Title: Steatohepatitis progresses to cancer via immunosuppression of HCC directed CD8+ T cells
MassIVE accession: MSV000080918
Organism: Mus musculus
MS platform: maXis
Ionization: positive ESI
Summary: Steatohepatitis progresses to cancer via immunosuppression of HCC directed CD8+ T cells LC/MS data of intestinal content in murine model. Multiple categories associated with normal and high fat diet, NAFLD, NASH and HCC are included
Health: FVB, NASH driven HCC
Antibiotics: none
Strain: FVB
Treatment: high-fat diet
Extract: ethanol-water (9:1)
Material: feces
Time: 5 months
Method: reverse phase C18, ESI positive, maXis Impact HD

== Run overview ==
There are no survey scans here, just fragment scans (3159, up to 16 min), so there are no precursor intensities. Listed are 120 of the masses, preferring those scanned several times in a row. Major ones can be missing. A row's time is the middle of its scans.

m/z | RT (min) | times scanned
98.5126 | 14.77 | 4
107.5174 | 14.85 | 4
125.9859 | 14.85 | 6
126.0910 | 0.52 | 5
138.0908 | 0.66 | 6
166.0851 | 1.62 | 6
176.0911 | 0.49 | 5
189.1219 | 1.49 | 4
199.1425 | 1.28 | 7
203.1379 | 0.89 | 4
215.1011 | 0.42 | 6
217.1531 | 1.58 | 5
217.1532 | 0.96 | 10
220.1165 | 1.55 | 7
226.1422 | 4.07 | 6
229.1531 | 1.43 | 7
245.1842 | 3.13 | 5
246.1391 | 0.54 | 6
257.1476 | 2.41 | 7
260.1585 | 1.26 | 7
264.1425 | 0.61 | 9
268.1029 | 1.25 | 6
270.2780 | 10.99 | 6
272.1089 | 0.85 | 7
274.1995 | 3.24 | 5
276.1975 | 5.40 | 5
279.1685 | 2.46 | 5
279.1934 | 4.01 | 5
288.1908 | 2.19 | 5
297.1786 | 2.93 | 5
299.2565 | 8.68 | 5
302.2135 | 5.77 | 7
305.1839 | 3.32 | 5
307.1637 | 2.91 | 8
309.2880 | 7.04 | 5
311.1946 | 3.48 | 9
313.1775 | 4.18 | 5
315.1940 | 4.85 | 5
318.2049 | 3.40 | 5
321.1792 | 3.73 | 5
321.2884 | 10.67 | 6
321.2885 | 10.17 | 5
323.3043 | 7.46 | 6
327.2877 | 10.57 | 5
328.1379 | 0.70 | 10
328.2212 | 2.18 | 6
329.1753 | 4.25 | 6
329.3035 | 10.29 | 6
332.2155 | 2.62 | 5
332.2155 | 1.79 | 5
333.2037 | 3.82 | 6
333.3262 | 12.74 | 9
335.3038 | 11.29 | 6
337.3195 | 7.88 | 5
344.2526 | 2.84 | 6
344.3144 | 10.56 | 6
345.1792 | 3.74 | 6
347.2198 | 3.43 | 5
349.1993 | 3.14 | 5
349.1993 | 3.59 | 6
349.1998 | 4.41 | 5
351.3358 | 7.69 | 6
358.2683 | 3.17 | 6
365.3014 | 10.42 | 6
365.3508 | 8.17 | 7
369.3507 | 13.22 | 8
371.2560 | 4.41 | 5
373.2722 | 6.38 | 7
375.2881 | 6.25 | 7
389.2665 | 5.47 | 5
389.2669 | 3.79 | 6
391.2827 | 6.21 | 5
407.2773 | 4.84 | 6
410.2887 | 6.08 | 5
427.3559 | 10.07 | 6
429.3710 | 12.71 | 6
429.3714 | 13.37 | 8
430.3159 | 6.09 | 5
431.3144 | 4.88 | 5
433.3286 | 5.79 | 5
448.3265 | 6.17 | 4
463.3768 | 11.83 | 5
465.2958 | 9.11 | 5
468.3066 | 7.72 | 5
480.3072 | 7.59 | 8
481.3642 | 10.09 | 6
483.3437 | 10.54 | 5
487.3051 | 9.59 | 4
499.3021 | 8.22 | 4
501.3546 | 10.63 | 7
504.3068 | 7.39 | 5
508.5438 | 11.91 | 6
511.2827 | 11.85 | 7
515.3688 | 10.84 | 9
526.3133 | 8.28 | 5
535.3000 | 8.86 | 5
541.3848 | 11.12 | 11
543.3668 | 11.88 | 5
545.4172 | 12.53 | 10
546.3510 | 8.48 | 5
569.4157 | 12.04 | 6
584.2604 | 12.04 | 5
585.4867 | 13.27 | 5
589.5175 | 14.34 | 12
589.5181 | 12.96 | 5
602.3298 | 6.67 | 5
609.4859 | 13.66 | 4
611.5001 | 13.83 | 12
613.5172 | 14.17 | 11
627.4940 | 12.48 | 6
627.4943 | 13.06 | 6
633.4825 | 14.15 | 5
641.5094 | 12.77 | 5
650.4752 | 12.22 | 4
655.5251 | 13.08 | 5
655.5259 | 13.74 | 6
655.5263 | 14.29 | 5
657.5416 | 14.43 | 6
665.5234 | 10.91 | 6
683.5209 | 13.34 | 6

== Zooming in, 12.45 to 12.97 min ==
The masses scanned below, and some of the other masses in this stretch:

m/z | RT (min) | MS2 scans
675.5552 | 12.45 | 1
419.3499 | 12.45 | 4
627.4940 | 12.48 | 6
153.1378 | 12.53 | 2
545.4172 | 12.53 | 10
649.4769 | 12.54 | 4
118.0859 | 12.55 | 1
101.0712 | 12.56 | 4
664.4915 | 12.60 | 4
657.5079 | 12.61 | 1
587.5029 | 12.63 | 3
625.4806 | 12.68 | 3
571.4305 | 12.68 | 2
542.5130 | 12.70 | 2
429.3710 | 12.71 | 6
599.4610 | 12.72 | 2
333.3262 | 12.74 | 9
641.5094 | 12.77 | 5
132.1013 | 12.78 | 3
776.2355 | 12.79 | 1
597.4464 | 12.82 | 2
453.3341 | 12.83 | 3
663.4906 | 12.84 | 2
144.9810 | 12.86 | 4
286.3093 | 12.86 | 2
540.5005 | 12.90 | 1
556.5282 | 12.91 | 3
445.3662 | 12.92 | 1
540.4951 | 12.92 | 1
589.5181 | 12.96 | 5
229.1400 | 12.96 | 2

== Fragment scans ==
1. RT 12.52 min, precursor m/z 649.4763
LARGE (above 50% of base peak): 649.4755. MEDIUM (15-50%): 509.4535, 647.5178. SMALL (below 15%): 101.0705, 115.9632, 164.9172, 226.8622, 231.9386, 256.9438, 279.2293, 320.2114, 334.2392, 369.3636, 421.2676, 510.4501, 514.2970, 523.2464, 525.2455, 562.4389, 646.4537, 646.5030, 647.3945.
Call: Ion formula probably C40H66NaO5+. Another ion of the same compound would help confirm this.

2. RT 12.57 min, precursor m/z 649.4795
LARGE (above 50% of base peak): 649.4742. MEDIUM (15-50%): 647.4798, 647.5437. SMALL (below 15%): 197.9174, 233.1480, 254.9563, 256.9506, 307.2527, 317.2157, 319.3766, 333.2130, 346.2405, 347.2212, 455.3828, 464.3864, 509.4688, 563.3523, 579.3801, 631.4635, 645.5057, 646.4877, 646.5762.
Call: Not annotated.

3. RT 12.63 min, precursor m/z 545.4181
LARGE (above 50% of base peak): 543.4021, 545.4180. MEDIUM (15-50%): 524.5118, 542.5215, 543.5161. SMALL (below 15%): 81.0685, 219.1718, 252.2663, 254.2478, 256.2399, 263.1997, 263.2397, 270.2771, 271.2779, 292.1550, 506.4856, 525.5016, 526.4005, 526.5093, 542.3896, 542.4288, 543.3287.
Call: Ion formula probably C34H57O5+.

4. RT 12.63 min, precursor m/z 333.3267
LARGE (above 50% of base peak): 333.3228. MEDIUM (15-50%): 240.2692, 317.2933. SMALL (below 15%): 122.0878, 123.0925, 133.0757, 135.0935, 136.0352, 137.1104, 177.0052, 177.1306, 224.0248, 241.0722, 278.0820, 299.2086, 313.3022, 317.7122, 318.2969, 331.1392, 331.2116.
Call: Ion formula probably C22H41N2+. A better scan would help confirm this.

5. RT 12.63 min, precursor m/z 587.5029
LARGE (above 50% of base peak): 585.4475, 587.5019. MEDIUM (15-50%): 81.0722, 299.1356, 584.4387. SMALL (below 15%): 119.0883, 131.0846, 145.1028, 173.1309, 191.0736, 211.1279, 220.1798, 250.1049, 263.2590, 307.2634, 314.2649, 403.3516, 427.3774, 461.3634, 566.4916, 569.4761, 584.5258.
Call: Ion formula probably C38H67O4+. A better scan would help confirm this.

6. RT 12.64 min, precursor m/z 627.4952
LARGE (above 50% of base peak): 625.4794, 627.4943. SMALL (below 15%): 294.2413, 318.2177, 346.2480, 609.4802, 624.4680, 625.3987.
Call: Ion formula probably C38H68NaO5+. Another ion of the same compound would help confirm this.

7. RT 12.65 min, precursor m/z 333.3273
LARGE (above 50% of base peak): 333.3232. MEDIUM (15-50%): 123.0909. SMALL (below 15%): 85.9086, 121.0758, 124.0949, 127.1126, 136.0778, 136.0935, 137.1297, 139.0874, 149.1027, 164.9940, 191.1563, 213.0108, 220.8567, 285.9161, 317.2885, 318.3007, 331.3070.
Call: Ion formula probably C22H41N2+. A better scan would help confirm this.

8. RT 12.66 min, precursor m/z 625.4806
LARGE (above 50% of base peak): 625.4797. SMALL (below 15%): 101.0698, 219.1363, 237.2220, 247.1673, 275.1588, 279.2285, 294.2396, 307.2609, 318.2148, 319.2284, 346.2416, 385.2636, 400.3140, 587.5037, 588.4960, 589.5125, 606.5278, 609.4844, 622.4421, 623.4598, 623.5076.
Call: Ion formula probably C38H66NaO5+. Another ion of the same compound would help confirm this.

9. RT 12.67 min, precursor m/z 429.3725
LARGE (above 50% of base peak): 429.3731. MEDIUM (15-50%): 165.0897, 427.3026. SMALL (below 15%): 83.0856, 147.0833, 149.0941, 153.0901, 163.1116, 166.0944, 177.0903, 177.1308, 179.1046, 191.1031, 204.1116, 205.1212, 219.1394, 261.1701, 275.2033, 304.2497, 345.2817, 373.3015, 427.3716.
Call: Ion formula probably C29H49O2+. Confidence 0.60.
Assigned peaks:
83.0856 C6H11+
153.0901 C9H13O2+
163.1116 C11H15O+
165.0897 C10H13O2+
177.0903 C11H13O2+
179.1046 C11H15O2+
205.1212 C13H17O2+
429.3731 precursor

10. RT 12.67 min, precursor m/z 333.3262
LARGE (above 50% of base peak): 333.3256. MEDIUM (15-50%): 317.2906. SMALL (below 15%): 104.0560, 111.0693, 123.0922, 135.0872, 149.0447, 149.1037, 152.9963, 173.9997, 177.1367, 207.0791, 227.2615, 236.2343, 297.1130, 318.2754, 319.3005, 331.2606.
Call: Ion formula probably C22H41N2+. A better scan would help confirm this.

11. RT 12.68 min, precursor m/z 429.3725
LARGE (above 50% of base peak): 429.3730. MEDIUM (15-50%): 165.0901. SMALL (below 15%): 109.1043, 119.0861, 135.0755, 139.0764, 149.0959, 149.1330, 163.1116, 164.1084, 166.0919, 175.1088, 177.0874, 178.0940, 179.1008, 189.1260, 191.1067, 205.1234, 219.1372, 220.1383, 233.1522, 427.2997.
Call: Ion formula C29H49O2+; adduct and structure open. A better scan would help confirm this. Confidence 0.97.
Assigned peaks:
119.0861 C9H11+
149.0959 C10H13O+
149.1330 C11H17+
163.1116 C11H15O+
165.0901 C10H13O2+
189.1260 C13H17O+
191.1067 C12H15O2+
219.1372 C14H19O2+
233.1522 C15H21O2+
429.3730 precursor

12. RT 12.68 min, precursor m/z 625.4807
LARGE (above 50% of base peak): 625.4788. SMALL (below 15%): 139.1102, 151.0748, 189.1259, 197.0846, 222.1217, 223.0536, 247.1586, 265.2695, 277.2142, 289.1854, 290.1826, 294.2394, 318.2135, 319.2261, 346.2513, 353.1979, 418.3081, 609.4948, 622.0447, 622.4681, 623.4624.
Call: Ion formula probably C38H66NaO5+. Another ion of the same compound would help confirm this.

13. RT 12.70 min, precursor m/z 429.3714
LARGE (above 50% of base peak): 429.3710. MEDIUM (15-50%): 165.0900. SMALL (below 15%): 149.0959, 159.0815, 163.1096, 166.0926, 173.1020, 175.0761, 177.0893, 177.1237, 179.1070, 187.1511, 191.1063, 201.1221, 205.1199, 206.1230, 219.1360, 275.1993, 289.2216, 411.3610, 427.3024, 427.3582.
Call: Ion formula C29H49O2+; adduct and structure open. Confidence 0.97. Class: Prenol lipids. A better scan would help confirm this.
Assigned peaks:
149.0959 C10H13O+
165.0900 C10H13O2+
175.0761 C11H11O2+
177.0893 C11H13O2+
179.1070 C11H15O2+
191.1063 C12H15O2+
205.1199 C13H17O2+
219.1360 C14H19O2+
275.1993 C18H27O2+
411.3610 C29H47O+ (loss of H2O)
429.3710 precursor

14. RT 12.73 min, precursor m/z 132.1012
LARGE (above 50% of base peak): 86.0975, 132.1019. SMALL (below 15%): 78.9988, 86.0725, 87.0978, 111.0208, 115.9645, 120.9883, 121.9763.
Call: Ion formula C6H14NO2+; adduct and structure open. A better scan would help confirm this.

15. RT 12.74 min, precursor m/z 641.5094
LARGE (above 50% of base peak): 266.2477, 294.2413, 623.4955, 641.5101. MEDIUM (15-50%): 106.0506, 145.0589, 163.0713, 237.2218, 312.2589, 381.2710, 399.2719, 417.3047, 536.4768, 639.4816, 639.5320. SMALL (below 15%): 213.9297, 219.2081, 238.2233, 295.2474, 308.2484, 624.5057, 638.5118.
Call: Likely formula C36H68N2O7 ([M+H]+, ion C36H69N2O7+). Confidence 0.82.
Candidates for C36H68N2O7 [M+H]+, with the chance of each:
19% CC(C)CCCCCCCCCCCC(=O)OC(CCCCCCCCCCC(C)C)CC(=O)NCC(=O)NC(CO)C(=O)O
15% Topostin D (D640), CCCCCCCCCCCCCC(CC(=O)NCC(=O)NC(CO)C(=O)O)OC(=O)CCCCCCCCCCCC(C)C
14% NAGlySer 15:0/16:0, CCCCCCCCCCCCCCC(=O)OC(CCCCCCCC)CCCCCCC(=O)NCC(=O)NC(CO)C(=O)O
52% other
Assigned peaks:
106.0506 C3H8NO3+
145.0589 C5H9N2O3+
163.0713 C5H11N2O4+
219.2081 C16H27+
237.2218 C16H29O+
266.2477 C17H32NO+
294.2413 C18H32NO2+
399.2719 C22H39O6+
623.4955 C36H67N2O6+ (loss of H2O)
641.5101 precursor

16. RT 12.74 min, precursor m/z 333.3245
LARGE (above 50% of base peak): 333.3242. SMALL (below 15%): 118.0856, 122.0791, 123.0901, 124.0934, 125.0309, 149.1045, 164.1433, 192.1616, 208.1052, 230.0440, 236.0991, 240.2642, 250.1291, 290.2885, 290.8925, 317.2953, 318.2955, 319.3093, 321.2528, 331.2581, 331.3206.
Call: Ion formula probably C22H41N2+.

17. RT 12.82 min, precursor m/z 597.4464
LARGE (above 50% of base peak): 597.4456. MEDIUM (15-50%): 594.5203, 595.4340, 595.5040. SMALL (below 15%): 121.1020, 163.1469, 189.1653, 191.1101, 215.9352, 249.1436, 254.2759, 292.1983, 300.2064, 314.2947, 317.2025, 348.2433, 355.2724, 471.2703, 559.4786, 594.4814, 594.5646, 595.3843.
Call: Small ions: 121.1020 C9H13+.

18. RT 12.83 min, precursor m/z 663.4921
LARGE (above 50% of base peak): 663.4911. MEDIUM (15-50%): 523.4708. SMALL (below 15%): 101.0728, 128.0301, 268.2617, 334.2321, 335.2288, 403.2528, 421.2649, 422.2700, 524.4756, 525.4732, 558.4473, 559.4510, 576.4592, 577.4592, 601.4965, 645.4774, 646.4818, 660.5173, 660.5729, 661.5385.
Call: Comes out with scan 15, and together they fit one molecule, C36H68N2O7, as [M+H]+ there and [M+Na]+ here. So this ion is probably C36H68N2NaO7+.
Candidates for C36H68N2O7 [M+Na]+, with the chance of each:
25% CC(C)CCCCCCCCCCCC(=O)OC(CCCCCCCCCCC(C)C)CC(=O)NCC(=O)NC(CO)C(=O)O
3% NAGlySer 15:0/16:0, CCCCCCCCCCCCCCC(=O)OC(CCCCCCCC)CCCCCCC(=O)NCC(=O)NC(CO)C(=O)O
72% other
Assigned peaks:
128.0301 C3H7NNaO3+
268.2617 C17H34NO+
334.2321 C18H33NNaO3+
421.2649 C21H38N2NaO5+
559.4510 C32H63O7+
577.4592 C34H61N2O5+
645.4774 C36H66N2NaO6+ (loss of H2O)
663.4911 precursor

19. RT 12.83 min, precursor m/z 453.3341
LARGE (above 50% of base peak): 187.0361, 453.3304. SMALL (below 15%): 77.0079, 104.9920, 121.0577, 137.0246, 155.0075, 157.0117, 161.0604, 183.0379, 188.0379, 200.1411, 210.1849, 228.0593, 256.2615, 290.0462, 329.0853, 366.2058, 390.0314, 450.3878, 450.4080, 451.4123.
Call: Ion formula probably C30H45O3+.

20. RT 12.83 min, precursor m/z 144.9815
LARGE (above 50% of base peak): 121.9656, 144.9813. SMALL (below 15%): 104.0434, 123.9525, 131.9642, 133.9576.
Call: Ion formula probably C5H2N2NaS+. A better scan would help confirm this. Some main peaks are unassigned, so the spectrum may be mixed.

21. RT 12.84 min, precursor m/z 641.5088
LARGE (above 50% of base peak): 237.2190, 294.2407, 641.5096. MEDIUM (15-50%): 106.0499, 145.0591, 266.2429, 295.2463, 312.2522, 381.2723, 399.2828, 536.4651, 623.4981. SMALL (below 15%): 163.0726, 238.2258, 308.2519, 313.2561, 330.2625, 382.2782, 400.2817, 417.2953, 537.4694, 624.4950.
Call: Likely formula C36H68N2O7 ([M+H]+, ion C36H69N2O7+). Confidence 0.99. Class: Carboxylic acids and derivatives.
Candidates for C36H68N2O7 [M+H]+, with the chance of each:
14% Topostin D (D640), CCCCCCCCCCCCCC(CC(=O)NCC(=O)NC(CO)C(=O)O)OC(=O)CCCCCCCCCCCC(C)C
14% CC(C)CCCCCCCCCCCC(=O)OC(CCCCCCCCCCC(C)C)CC(=O)NCC(=O)NC(CO)C(=O)O
4% NAGlySer 15:0/16:0, CCCCCCCCCCCCCCC(=O)OC(CCCCCCCC)CCCCCCC(=O)NCC(=O)NC(CO)C(=O)O
68% other
Assigned peaks:
106.0499 C3H8NO3+
145.0591 C5H9N2O3+
237.2190 C16H29O+
294.2407 C18H32NO2+
312.2522 C18H34NO3+
330.2625 C18H36NO4+
381.2723 C21H37N2O4+
399.2828 C21H39N2O5+
417.2953 C21H41N2O6+
536.4651 C33H62NO4+
623.4981 C36H67N2O6+ (loss of H2O)
641.5096 precursor

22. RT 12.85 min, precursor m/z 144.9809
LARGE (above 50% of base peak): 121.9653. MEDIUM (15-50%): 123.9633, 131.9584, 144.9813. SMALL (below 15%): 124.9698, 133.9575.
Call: Likely inorganic or metal-containing ion. Confidence 0.80.

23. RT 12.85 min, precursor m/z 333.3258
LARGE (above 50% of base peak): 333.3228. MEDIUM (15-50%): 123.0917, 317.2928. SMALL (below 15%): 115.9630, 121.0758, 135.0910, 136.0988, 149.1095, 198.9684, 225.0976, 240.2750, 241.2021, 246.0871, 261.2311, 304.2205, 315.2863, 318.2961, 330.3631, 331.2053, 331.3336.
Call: Ion formula probably C22H41N2+. A better scan would help confirm this. Confidence 0.83.
Assigned peaks:
121.0758 C7H9N2+
123.0917 C7H11N2+
135.0910 C8H11N2+
261.2311 C17H29N2+ (loss of C5H12)
317.2928 C21H37N2+ (loss of CH4)
333.3228 precursor

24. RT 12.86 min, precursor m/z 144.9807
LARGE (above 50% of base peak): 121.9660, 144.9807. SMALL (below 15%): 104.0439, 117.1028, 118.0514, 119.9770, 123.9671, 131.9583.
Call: Likely inorganic or metal-containing ion. A better scan would help confirm this. Confidence 0.76.

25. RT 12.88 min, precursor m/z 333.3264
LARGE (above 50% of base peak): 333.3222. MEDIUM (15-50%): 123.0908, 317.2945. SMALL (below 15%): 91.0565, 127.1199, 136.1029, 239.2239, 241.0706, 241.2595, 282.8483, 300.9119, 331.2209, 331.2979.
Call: Ion formula probably C22H41N2+. A better scan would help confirm this.

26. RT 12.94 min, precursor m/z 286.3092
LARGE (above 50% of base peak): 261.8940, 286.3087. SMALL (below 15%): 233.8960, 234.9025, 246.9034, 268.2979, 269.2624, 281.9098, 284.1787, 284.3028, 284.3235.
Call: Ion formula probably C18H40NO+.

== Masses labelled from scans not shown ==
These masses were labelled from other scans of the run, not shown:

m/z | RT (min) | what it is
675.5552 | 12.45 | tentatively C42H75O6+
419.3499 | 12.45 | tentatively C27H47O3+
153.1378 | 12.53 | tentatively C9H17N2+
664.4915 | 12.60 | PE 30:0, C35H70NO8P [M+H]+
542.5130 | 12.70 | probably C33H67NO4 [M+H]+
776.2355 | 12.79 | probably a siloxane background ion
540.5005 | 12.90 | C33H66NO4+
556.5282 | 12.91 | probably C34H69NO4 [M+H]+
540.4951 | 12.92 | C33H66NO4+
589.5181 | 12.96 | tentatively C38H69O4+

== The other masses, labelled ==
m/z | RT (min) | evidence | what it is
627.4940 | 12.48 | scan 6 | tentatively C38H68NaO5+
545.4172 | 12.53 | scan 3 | tentatively C34H57O5+
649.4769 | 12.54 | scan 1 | tentatively C40H66NaO5+
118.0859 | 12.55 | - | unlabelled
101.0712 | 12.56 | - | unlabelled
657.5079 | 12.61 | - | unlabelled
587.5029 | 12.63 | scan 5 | tentatively C38H67O4+
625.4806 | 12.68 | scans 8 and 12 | tentatively C38H66NaO5+
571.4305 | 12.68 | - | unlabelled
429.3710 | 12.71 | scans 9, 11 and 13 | tentatively C29H49O2+
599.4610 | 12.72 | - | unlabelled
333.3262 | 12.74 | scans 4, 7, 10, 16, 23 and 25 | tentatively C22H41N2+
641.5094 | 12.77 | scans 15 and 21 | probably C36H68N2O7 [M+H]+
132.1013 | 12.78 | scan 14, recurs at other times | probably C6H14NO2+ (perhaps background, or a peak's tail)
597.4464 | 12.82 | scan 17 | unlabelled
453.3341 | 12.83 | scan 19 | tentatively C30H45O3+
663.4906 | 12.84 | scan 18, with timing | probably [M+Na]+ of the molecule that gives 641.5094 (C36H68N2O7)
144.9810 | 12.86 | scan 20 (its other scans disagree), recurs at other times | tentatively C5H2N2NaS+ (the spectrum may be mixed) (perhaps background, or a peak's tail)
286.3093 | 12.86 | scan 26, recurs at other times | tentatively C18H40NO+ (perhaps background, or a peak's tail)
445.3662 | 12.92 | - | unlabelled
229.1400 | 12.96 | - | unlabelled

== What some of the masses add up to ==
- At 12.77 min, 2 masses probably come from one molecule, C36H68N2O7: 641.5094 [M+H]+ and 663.4906 [M+Na]+.